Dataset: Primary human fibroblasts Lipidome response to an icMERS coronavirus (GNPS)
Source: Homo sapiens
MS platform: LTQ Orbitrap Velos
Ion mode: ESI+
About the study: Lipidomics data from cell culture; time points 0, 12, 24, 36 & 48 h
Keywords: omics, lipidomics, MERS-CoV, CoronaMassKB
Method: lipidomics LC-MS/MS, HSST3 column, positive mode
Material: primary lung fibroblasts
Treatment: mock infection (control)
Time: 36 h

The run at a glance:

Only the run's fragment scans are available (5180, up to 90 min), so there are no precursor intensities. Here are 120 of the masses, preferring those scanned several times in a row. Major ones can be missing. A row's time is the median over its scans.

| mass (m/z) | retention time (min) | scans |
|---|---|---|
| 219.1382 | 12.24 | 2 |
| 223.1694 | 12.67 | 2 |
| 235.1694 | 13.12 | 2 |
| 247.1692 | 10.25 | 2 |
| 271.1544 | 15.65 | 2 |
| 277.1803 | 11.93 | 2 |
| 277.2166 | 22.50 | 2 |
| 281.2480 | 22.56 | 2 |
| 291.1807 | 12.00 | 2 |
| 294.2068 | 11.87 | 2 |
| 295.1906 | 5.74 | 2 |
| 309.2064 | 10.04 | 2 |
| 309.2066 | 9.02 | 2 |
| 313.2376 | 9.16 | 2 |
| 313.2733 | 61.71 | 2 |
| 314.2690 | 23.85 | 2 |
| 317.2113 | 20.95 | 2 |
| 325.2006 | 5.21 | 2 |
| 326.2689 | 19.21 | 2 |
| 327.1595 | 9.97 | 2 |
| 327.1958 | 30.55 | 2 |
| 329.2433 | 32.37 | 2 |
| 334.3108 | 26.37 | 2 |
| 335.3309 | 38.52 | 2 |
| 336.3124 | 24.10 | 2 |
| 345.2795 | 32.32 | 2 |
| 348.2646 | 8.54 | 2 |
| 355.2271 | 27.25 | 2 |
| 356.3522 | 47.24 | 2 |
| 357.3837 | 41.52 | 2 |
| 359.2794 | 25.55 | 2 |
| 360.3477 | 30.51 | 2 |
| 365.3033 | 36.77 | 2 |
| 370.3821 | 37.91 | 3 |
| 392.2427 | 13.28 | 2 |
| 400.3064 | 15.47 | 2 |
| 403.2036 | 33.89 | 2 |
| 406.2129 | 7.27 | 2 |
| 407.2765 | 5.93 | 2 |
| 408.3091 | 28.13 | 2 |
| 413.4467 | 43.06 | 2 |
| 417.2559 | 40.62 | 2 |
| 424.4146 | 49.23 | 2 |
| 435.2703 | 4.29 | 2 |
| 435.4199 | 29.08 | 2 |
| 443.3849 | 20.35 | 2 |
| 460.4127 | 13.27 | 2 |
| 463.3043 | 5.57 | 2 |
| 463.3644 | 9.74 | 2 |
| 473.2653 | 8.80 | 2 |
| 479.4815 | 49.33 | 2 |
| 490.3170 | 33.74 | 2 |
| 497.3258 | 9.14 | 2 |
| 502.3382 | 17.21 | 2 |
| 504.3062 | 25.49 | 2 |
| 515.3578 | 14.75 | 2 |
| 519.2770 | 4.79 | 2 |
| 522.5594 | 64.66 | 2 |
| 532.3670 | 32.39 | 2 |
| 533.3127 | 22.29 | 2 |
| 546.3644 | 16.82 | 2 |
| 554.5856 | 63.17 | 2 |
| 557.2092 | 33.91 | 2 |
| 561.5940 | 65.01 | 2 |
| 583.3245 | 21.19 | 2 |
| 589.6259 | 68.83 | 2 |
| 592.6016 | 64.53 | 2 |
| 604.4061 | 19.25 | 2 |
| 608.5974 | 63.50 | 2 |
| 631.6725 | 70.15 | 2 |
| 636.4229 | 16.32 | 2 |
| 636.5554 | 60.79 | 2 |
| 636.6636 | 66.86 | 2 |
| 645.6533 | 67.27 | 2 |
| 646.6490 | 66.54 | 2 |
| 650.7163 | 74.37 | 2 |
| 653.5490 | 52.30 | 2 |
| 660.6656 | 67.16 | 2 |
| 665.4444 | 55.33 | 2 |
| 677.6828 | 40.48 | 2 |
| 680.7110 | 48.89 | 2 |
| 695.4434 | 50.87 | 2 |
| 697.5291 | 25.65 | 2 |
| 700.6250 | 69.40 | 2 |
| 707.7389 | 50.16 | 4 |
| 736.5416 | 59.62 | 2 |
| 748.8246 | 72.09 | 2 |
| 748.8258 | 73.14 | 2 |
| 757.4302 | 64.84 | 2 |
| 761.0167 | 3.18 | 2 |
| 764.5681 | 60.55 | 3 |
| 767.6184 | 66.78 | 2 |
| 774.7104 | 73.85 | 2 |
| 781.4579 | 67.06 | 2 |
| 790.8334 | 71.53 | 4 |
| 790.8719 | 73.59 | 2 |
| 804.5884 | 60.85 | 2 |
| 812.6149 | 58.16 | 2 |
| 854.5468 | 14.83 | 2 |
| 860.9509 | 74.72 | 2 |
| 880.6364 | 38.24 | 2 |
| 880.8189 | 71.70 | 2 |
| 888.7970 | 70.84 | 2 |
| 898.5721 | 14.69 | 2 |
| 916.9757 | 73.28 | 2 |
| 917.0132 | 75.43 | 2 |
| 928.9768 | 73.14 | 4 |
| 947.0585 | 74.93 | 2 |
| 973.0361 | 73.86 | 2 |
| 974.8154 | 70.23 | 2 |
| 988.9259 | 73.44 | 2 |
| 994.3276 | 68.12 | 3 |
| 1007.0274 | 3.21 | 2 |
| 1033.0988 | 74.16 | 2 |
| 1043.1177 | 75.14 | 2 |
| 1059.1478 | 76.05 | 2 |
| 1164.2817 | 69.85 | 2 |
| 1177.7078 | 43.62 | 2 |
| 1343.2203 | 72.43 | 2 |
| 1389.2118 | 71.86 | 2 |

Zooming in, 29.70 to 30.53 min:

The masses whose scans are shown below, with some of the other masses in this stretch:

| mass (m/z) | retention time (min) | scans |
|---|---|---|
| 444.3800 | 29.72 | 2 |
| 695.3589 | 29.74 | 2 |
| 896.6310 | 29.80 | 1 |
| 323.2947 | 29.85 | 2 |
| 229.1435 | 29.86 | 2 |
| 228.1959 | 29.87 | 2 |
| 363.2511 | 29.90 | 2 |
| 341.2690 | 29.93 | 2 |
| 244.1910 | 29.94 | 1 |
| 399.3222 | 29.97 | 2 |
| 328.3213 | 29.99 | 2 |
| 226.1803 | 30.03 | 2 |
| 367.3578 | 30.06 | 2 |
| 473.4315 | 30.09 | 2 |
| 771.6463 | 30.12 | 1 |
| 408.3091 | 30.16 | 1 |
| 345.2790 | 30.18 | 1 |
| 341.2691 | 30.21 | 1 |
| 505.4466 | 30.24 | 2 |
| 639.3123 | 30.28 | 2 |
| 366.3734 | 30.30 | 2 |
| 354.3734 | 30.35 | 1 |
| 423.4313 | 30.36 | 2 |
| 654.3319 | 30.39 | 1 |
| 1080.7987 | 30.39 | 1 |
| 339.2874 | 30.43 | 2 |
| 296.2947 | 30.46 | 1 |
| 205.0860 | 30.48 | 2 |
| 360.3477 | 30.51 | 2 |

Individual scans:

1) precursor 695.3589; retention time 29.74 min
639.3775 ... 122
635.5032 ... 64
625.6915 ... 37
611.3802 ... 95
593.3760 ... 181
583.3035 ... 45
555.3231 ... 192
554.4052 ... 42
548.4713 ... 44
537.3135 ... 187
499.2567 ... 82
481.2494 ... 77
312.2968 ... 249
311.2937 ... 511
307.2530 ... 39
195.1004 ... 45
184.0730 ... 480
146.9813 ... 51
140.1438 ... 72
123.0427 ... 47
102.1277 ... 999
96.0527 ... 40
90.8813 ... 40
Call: Low-mass fragments fit 140.1438 C9H18N+, 102.1277 C6H16N+. No confident formula. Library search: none.

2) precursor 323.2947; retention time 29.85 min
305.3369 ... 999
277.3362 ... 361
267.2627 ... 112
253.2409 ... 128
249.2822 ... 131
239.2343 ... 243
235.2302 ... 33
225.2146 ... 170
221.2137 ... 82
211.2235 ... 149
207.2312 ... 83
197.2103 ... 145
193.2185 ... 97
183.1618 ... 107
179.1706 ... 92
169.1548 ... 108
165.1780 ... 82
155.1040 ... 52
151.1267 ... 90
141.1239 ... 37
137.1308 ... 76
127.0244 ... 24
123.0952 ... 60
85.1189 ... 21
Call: Ion formula C21H39O2+; adduct and structure open. This scan alone may not settle the call. Some main peaks are unassigned, so the spectrum may be mixed.

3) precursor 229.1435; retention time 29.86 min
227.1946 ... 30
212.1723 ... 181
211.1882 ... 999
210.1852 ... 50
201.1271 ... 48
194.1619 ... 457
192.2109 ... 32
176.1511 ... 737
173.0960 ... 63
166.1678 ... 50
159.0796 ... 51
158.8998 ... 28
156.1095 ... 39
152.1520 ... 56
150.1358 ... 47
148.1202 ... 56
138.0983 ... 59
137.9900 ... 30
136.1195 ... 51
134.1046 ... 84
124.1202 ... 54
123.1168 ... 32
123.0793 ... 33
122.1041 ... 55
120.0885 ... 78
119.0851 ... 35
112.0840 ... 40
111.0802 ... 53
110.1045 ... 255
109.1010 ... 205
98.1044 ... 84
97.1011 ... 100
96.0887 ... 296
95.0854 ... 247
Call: Ion formula probably C12H21O4+. The call may need more than this one scan. Some main peaks are unassigned, so the spectrum may be mixed.

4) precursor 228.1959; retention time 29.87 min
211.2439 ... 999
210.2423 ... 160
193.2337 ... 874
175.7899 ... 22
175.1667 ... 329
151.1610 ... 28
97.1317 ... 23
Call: Ion formula probably C13H26NO2+. Some main peaks are unassigned, so the spectrum may be mixed.

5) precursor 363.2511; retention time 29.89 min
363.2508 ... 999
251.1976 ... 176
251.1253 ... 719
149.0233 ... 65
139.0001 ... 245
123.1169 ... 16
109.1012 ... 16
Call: Likely Bis(2-ethylhexyl), CCCCC(CC)COC(=O)C=CC(=O)OCC(CC)CCCC or a close isomer (C20H36O4, [M+Na]+). Confidence 0.76. Class: Fatty Acyls.
Structure candidates for C20H36O4 [M+Na]+, most likely first:
  Bis(2-ethylhexyl), CCCCC(CC)COC(=O)C=CC(=O)OCC(CC)CCCC 0.38
  2-Butenedioic acid (2Z)-, dioctyl ester, CCCCCCCCOC(=O)C=CC(=O)OCCCCCCCC 0.07
  bis(6-methylheptyl) (Z)-but-2-enedioate, CC(C)CCCCCOC(=O)C=CC(=O)OCCCCCC(C)C 0.03
  other 0.52
Assigned peaks:
  139.0001: C4H4NaO4+
  251.1253: C12H20NaO4+
  251.1976: C14H28NaO2+
  363.2508: precursor

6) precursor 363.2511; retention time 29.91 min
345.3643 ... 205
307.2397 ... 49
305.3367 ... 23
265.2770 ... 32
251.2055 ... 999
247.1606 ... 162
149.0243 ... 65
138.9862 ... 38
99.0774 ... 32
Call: Ion formula C20H36NaO4+; adduct and structure open. This scan alone may not settle the call.

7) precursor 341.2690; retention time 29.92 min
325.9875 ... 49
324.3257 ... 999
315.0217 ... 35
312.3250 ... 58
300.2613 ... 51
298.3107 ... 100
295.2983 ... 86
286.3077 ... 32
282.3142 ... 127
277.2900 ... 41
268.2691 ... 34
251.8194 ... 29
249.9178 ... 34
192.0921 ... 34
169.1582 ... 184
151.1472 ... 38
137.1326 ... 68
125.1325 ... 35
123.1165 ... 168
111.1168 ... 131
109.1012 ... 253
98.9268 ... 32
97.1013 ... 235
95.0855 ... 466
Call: Comes out with scan 5, and the two masses fit one molecule, C20H36O4, as [M+Na]+ there and [M+H]+ here. So this ion is probably C20H37O4+.
Assigned peaks:
  95.0855: C7H11+
  97.1013: C7H13+
  109.1012: C8H13+
  111.1168: C8H15+
  123.1165: C9H15+
  137.1326: C10H17+
  169.1582: C11H21O+

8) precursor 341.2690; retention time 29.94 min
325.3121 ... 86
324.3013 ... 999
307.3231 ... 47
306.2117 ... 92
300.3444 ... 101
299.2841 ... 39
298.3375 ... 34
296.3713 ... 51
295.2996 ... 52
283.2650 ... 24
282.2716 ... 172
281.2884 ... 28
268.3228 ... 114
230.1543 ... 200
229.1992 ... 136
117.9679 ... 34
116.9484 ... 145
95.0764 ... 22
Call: Elutes with scan 5, and the two masses fit one molecule, C20H36O4, as [M+Na]+ there and [M+H]+ here. So this ion is probably C20H37O4+.

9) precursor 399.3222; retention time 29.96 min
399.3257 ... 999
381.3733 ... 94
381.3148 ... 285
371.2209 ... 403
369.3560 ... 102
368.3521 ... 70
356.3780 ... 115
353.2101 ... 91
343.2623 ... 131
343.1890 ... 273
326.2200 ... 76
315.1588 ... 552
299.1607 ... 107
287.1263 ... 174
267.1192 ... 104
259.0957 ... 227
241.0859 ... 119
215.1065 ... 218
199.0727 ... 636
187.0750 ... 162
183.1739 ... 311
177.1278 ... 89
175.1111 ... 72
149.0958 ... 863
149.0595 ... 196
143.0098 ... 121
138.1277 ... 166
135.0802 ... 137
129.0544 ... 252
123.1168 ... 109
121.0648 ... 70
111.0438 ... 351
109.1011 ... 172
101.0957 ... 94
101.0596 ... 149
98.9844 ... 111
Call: Low-mass fragments fit 138.1277 C9H16N+, 123.1168 C9H15+, 109.1011 C8H13+. No confident formula. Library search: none.

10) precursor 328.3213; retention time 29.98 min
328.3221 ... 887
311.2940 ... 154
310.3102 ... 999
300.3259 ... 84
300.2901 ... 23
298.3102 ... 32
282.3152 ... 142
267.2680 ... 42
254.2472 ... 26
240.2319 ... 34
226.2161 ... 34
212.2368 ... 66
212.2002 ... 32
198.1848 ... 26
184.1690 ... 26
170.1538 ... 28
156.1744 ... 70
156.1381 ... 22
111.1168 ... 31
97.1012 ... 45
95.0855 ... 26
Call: Likely NAE 18:0, CCCCCCCCCCCCCCCCCC(=O)NCCO or a close isomer (C20H41NO2, [M+H]+). Confidence 0.81.
Structure candidates for C20H41NO2 [M+H]+, most likely first:
  NAE 18:0, CCCCCCCCCCCCCCCCCC(=O)NCCO 0.17
  other 0.83
Assigned peaks:
  97.1012: C7H13+
  156.1744: C10H22N+
  212.2368: C14H30N+
  267.2680: C18H35O+
  282.3152: C19H40N+
  300.3259: C19H42NO+
  310.3102: C20H40NO+
  311.2940: C20H39O2+
  328.3221: precursor

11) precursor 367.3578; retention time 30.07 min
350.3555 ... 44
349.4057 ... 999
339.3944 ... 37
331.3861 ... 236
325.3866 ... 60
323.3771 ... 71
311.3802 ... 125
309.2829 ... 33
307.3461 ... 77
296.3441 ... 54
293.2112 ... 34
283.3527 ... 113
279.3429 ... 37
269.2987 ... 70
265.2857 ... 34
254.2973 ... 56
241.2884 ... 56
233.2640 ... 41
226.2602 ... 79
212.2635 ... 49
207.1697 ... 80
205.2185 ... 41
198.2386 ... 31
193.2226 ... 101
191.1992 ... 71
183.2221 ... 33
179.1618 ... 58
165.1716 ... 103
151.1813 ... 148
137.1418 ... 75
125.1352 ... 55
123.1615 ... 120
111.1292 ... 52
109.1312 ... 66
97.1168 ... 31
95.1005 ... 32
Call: Ion formula C24H47O2+; adduct and structure open. This scan alone may not settle the call. Some main peaks are unassigned, so the spectrum may be mixed.

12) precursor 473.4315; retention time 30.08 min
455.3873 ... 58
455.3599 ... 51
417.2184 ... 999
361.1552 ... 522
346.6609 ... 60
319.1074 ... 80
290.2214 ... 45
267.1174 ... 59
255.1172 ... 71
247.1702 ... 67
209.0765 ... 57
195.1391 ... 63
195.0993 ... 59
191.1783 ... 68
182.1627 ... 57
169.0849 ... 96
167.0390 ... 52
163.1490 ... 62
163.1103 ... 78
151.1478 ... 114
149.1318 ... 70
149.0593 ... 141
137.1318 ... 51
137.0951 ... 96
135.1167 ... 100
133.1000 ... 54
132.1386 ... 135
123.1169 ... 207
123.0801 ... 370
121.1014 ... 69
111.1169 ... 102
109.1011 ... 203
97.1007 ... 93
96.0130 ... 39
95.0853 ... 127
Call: Low-mass fragments fit 163.1490 C12H19+, 151.1478 C11H19+, 135.1167 C10H15+, 132.1386 C7H18NO+, 123.1169 C9H15+, 121.1014 C9H13+, 111.1169 C8H15+, 109.1011 C8H13+, 97.1007 C7H13+, 95.0853 C7H11+. No confident formula. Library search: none.

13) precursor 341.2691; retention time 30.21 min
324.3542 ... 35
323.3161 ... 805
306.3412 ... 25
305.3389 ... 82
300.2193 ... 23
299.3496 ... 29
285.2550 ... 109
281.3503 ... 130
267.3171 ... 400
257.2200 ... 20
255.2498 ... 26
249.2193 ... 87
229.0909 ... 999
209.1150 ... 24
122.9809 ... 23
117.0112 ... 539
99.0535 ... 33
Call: Ion formula probably C20H37O4+. This ion alone may not settle the call. Some main peaks are unassigned, so the spectrum may be mixed.

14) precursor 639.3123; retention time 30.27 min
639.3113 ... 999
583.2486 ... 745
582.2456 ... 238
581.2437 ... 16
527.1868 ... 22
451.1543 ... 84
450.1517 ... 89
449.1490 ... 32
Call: Ion formula probably C44H39N4O+. Confidence 0.75.
Assigned peaks:
  451.1543: C30H19N4O+
  583.2486: C40H31N4O+
  639.3113: precursor

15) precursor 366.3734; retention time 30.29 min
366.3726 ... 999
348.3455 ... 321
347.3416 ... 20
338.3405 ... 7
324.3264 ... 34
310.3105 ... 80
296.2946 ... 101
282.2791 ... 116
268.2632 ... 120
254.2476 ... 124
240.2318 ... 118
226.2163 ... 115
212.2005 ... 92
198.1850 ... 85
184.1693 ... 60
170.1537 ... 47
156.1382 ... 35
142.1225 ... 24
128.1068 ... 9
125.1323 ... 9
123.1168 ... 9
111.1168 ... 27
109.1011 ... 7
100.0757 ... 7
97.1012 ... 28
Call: Ion formula C24H48NO+; adduct and structure open. Confidence 1.00. Class: Fatty Acyls.
Assigned peaks:
  97.1012: C7H13+
  111.1168: C8H15+
  142.1225: C8H16NO+
  156.1382: C9H18NO+
  170.1537: C10H20NO+
  184.1693: C11H22NO+
  198.1850: C12H24NO+
  212.2005: C13H26NO+
  226.2163: C14H28NO+
  240.2318: C15H30NO+
  254.2476: C16H32NO+
  268.2632: C17H34NO+
  282.2791: C18H36NO+
  296.2946: C19H38NO+
  310.3105: C20H40NO+
  324.3264: C21H42NO+
  366.3726: precursor

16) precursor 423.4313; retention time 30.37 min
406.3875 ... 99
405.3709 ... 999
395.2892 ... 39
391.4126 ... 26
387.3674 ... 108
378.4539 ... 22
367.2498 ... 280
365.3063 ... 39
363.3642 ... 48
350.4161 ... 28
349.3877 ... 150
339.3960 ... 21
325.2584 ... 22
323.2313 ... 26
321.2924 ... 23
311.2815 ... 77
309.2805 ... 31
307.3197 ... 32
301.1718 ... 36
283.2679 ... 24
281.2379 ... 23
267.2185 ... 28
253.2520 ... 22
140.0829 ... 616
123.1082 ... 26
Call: Ion formula C27H55N2O+; adduct and structure open. This scan alone may not settle the call. Some main peaks are unassigned, so the spectrum may be mixed.

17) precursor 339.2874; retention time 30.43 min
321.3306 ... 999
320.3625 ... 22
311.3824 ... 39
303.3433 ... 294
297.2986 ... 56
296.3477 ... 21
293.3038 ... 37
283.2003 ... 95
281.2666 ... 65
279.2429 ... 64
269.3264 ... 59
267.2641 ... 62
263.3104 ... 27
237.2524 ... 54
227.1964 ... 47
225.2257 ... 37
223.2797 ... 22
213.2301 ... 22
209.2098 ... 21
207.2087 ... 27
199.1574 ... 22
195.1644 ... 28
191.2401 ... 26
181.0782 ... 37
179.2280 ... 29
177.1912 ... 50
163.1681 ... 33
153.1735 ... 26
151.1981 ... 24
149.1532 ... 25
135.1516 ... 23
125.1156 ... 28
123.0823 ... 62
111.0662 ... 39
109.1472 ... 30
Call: Ion formula C21H39O3+; adduct and structure open. This scan alone may not settle the call.

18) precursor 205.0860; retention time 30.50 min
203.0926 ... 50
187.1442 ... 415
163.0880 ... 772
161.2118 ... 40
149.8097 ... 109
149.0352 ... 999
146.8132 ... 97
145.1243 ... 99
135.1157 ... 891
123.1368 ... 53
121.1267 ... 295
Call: Ion formula C12H13O3+; adduct and structure open. This scan alone may not settle the call. Some main peaks are unassigned, so the spectrum may be mixed.

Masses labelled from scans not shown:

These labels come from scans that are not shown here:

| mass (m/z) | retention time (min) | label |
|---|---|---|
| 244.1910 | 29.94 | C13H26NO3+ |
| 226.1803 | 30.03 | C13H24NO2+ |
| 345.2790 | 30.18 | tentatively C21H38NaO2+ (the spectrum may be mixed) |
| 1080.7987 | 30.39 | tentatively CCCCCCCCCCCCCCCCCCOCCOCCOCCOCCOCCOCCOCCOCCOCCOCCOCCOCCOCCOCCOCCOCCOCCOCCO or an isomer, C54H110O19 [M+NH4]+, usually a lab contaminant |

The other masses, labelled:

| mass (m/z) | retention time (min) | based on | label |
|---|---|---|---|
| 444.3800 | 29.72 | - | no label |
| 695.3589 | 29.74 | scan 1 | no label |
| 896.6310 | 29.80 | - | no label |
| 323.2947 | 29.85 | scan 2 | probably C21H39O2+ (the spectrum may be mixed) |
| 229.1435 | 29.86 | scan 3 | tentatively C12H21O4+ (the spectrum may be mixed) |
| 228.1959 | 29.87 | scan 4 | tentatively C13H26NO2+ (the spectrum may be mixed) |
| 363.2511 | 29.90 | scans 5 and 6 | likely Bis(2-ethylhexyl) or an isomer, C20H36O4 [M+Na]+, usually a lab contaminant |
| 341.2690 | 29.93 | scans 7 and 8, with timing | probably [M+H]+ of the molecule that gives 363.2511 (likely Bis(2-ethylhexyl) or an isomer), usually a lab contaminant |
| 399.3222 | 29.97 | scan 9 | no label |
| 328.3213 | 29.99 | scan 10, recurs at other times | likely NAE 18:0 or an isomer, C20H41NO2 [M+H]+ (perhaps background, or a peak's tail) |
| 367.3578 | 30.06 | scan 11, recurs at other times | probably C24H47O2+ (the spectrum may be mixed) (perhaps background, or a peak's tail) |
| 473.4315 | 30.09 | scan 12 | no label |
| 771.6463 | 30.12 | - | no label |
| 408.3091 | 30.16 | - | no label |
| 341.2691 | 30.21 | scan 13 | tentatively C20H37O4+ (the spectrum may be mixed) |
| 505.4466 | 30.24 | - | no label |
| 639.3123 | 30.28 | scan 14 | tentatively C44H39N4O+ |
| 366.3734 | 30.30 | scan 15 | C24H48NO+ |
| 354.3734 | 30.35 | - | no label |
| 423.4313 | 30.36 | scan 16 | probably C27H55N2O+ (the spectrum may be mixed) |
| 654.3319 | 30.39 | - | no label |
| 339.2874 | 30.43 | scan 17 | probably C21H39O3+ |
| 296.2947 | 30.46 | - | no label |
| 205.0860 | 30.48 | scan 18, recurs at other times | probably C12H13O3+ (the spectrum may be mixed) (perhaps background, or a peak's tail) |
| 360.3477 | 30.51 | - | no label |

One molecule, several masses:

- At 29.90 min, 2 masses probably come from one molecule, likely Bis(2-ethylhexyl) or an isomer (C20H36O4), usually a lab contaminant: 363.2511 [M+Na]+ and 341.2690 [M+H]+.